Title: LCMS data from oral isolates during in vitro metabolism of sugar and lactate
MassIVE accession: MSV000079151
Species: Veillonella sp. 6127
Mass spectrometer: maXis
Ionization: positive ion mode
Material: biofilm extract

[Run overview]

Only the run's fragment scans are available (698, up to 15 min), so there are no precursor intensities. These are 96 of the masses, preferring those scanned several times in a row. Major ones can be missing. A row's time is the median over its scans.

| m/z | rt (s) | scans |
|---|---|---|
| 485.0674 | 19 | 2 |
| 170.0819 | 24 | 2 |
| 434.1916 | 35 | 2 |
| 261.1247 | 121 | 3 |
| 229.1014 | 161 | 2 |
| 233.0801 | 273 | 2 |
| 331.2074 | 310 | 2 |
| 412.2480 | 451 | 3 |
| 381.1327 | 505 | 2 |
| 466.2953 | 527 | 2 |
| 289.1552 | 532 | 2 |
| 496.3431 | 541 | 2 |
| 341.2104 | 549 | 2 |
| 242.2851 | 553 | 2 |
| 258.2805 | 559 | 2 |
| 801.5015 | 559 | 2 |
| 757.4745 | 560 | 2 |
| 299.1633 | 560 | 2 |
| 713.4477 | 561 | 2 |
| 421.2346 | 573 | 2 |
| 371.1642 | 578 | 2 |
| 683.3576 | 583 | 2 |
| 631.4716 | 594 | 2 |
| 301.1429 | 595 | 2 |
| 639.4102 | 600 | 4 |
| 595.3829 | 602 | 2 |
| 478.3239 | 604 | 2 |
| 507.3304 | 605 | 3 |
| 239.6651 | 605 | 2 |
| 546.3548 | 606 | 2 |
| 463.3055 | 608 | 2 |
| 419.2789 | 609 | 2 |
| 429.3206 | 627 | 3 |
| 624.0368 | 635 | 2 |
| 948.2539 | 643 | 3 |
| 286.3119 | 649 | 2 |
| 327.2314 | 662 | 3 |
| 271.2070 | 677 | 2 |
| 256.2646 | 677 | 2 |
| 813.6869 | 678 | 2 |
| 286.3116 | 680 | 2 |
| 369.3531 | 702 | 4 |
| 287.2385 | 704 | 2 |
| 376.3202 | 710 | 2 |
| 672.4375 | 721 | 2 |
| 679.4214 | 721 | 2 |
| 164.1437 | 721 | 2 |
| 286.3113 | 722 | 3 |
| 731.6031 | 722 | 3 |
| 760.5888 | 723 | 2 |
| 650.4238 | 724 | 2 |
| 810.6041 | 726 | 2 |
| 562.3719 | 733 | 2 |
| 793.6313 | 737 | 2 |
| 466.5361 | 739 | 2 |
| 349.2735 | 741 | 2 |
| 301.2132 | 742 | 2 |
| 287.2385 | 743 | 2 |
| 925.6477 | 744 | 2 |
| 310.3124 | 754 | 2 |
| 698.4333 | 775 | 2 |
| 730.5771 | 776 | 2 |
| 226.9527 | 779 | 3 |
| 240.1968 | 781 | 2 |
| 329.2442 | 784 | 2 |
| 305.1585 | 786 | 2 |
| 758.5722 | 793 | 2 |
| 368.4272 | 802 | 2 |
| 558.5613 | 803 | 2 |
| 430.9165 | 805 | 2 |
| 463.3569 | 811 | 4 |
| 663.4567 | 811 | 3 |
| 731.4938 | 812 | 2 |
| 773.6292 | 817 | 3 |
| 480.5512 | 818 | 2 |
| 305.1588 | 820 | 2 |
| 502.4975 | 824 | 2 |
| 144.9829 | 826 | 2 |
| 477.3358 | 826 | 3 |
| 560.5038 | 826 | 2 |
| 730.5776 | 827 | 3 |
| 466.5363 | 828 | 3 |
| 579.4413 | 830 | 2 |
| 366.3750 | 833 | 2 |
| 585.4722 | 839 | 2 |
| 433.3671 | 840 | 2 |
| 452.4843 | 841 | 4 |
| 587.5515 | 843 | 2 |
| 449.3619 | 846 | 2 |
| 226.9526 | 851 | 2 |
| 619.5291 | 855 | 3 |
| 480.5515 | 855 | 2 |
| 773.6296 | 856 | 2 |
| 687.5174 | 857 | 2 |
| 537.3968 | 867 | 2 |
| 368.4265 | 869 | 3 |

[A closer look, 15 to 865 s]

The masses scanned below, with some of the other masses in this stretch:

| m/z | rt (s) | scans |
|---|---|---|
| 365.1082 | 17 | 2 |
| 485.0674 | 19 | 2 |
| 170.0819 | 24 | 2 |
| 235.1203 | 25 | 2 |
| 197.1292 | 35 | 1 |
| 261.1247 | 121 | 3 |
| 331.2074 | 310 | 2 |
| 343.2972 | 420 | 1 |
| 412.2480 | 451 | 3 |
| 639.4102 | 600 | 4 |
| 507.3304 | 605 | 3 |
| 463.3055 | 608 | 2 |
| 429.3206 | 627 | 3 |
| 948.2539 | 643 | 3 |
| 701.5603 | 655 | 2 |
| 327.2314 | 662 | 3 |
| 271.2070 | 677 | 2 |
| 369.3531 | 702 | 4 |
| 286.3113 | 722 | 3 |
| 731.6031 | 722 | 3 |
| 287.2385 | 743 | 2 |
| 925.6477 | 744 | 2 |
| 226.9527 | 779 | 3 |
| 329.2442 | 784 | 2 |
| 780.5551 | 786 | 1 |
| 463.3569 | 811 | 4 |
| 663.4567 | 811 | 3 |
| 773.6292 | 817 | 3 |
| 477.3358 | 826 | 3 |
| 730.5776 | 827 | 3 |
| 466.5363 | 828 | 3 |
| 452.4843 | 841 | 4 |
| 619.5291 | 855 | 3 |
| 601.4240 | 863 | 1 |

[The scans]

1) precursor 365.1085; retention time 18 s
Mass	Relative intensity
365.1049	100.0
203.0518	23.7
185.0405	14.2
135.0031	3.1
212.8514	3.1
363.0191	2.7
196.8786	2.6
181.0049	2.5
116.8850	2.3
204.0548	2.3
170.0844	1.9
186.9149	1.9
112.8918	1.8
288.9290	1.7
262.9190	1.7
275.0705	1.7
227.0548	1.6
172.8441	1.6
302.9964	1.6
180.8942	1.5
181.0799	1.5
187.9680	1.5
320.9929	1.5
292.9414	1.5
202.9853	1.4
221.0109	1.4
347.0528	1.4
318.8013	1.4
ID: Ion formula probably C12H22NaO11+.
Assigned peaks: 365.1049: C12H22NaO11+ precursor | 275.0705: C9H16NaO8+ | 203.0518: C6H12NaO6+ | 185.0405: C6H10NaO5+

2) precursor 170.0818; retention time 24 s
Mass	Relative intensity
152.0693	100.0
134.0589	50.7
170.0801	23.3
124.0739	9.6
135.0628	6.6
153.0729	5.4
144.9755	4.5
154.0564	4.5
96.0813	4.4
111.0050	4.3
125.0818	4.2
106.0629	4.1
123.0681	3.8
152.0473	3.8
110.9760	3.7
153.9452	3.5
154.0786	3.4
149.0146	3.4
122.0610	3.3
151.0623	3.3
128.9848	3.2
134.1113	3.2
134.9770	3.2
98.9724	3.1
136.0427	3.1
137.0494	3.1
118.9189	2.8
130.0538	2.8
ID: [M+H]+ of C8H11NO3. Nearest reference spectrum pyridoxine, Cc1ncc(CO)c(CO)c1O; the fit is partial, so an isomer is as likely. (Organoheterocyclic compounds / Pyridines and derivatives).
Assigned peaks: 170.0801: C8H12NO3+ precursor | 152.0693: C8H10NO2+ | 134.0589: C8H8NO+ | 124.0739: C7H10NO+ | 96.0813: C6H10N+

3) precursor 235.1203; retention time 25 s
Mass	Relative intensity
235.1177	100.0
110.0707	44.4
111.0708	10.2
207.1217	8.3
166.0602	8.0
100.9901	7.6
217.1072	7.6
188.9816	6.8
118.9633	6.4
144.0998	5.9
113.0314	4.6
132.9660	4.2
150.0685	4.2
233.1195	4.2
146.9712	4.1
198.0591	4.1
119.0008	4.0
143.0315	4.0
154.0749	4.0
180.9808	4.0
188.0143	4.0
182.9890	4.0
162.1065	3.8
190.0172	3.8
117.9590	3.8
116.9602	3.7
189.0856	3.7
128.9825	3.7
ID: [M+H]+ of C11H14N4O2; best candidate, uncertain: Cyclo(his-pro), O=C1C(Cc2cnc[nH]2)N=C(O)C2CCCN12.
Candidates for C11H14N4O2 [M+H]+, with the chance of each: Cyclo(his-pro), O=C1C(Cc2cnc[nH]2)N=C(O)C2CCCN12 (62%) | other (38%)
Assigned peaks: 235.1177: C11H15N4O2+ precursor | 217.1072: C11H13N4O+ | 207.1217: C10H15N4O+ | 166.0602: C7H8N3O2+ | 110.0707: C5H8N3+

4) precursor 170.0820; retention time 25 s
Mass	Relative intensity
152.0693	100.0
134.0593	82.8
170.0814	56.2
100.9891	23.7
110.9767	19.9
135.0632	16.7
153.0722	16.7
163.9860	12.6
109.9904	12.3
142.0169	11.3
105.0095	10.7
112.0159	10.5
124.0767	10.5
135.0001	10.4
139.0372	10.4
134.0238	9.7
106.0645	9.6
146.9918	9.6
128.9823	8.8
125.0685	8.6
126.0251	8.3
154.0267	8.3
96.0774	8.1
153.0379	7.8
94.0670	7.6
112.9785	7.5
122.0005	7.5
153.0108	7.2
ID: [M+H]+ of C8H11NO3; best candidate, uncertain: pyridoxine, Cc1ncc(CO)c(CO)c1O.
Candidates for C8H11NO3 [M+H]+, with the chance of each: pyridoxine, Cc1ncc(CO)c(CO)c1O (56%) | 6-hydroxy-5-(2-hydroxyethyl)-4-methyl-1H-pyridin-2-one, Cc1cc(=O)[nH]c(O)c1CCO (4%) | other (40%)
Assigned peaks: 170.0814: C8H12NO3+ precursor | 152.0693: C8H10NO2+ | 139.0372: C7H7O3+ | 134.0593: C8H8NO+ | 124.0767: C7H10NO+ | 106.0645: C7H8N+

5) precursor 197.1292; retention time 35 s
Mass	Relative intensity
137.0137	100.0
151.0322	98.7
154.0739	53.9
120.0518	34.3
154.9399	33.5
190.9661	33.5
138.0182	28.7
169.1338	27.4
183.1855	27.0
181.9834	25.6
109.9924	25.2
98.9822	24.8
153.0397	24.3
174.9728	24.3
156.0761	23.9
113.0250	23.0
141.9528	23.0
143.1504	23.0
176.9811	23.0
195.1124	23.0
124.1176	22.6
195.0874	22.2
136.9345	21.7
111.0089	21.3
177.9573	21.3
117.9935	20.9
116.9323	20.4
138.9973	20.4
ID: Mass differences fit CO to 169.1338.

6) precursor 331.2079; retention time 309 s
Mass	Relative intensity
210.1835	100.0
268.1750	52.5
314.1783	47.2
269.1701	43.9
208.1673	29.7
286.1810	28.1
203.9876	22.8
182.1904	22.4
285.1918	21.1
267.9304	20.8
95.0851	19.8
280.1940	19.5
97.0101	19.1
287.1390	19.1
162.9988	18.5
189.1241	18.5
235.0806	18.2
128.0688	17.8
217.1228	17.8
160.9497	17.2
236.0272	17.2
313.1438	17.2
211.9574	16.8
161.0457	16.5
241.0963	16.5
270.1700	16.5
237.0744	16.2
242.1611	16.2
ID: Mass differences fit NH3 to 314.1783. Formula candidates: C16H31N2O3S+ 0.10.

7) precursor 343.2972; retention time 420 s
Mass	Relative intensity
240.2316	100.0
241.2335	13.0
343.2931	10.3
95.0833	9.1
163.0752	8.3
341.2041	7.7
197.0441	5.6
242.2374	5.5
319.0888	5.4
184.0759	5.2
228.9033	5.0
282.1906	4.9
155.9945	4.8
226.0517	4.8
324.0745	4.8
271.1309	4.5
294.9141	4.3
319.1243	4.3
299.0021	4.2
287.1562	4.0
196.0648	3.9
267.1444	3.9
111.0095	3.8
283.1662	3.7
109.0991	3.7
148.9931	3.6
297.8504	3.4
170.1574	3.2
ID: Composition C19H39N2O3+; not identified further. Likely class: Carboxylic acids and derivatives.
Assigned peaks: 343.2931: C19H39N2O3+ precursor | 240.2316: C15H30NO+ | 163.0752: C10H11O2+

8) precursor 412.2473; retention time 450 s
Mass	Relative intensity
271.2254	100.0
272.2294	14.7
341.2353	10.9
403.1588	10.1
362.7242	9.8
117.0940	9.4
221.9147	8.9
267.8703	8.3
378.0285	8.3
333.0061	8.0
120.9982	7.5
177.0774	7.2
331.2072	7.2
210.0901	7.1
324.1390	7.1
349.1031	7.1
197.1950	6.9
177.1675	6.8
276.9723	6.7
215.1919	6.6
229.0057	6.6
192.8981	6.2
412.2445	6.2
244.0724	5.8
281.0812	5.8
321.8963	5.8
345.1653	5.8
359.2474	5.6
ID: lysophosphatidylethanolamine; LPE 13:0; C18H38NO7P; [M+H]+.
Assigned peaks: 412.2445: C18H39NO7P+ precursor | 271.2254: C16H31O3+

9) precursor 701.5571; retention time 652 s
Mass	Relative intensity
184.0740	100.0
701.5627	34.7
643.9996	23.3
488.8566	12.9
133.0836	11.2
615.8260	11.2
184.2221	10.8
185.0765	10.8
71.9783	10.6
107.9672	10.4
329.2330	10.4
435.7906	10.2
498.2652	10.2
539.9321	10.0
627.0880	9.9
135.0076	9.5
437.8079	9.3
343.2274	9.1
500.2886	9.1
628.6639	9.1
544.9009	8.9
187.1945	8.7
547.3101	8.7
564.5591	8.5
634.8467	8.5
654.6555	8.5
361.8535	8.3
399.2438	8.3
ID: A weak lead: SM 34:2;O2, C39H77N2O6P, [M+H]+.

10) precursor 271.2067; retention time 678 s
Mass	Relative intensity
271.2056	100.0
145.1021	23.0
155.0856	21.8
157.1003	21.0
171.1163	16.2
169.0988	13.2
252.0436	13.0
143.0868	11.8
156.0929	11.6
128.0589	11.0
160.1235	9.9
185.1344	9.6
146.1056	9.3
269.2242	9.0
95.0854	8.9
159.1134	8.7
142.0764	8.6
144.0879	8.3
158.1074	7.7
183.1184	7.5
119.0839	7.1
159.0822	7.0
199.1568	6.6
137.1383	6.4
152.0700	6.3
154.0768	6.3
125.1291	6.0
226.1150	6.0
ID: Composition C19H27O+; not identified further.
Assigned peaks: 271.2056: C19H27O+ precursor | 183.1184: C14H15+ | 171.1163: C13H15+ | 157.1003: C12H13+ | 155.0856: C12H11+ | 145.1021: C11H13+ | 143.0868: C11H11+ | 119.0839: C9H11+ | 95.0854: C7H11+

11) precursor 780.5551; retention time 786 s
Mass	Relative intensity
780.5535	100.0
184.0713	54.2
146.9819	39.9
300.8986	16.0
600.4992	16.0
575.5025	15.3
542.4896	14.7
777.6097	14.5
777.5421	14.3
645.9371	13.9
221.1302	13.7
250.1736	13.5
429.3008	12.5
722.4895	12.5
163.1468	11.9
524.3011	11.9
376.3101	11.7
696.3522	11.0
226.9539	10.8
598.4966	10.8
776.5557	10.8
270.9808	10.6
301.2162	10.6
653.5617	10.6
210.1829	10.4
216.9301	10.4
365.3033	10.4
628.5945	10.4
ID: Composition C42H80NNaO8P+; not identified further. Another ion of the same compound would help confirm this.
Assigned peaks: 780.5535: C42H80NNaO8P+ precursor | 146.9819: C2H5NaO4P+

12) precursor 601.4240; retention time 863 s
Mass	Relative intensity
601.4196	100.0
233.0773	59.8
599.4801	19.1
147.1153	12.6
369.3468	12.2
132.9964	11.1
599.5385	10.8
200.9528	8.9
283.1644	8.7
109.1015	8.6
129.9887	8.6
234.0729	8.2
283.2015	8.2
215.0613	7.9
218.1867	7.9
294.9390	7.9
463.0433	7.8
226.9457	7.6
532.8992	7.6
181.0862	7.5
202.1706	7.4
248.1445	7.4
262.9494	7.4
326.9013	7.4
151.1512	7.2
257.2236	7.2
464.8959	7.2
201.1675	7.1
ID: By mass alone: 109.1015 C8H13+.

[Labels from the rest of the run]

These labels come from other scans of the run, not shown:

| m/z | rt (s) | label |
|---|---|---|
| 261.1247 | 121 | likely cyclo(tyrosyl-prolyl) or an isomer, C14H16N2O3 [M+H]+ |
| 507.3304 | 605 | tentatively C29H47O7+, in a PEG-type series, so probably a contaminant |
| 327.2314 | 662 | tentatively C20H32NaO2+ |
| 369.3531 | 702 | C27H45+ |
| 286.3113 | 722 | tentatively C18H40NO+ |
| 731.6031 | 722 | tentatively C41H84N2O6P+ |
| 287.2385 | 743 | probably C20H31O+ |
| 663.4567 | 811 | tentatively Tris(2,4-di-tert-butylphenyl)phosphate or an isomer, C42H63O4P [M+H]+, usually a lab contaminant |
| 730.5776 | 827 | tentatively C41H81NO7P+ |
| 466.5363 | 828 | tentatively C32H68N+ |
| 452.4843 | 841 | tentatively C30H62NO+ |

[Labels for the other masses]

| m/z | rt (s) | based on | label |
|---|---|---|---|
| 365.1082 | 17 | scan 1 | tentatively C12H22NaO11+ |
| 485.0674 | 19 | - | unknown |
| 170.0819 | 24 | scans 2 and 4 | tentatively pyridoxine or an isomer, C8H11NO3 [M+H]+ |
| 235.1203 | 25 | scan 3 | tentatively Cyclo(his-pro), C11H14N4O2 [M+H]+ |
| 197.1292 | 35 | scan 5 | unknown |
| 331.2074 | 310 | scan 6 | unknown |
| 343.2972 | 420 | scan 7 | C19H39N2O3+ |
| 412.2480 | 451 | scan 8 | LPE 13:0, C18H38NO7P [M+H]+ |
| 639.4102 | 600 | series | probably an ethoxylated polymer, in a series 44.026 Da apart in neutral mass |
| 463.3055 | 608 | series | probably an ethoxylated polymer, in a series 44.026 Da apart in neutral mass |
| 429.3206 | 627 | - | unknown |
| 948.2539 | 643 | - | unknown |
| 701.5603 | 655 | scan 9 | tentatively SM 34:2;O2, C39H77N2O6P [M+H]+ |
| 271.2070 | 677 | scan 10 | C19H27O+ |
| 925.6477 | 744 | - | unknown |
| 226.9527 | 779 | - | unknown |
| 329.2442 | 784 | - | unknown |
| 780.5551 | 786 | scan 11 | probably C42H80NNaO8P+ |
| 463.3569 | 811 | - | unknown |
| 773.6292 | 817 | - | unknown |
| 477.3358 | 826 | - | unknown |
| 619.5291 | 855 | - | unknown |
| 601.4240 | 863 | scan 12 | unknown |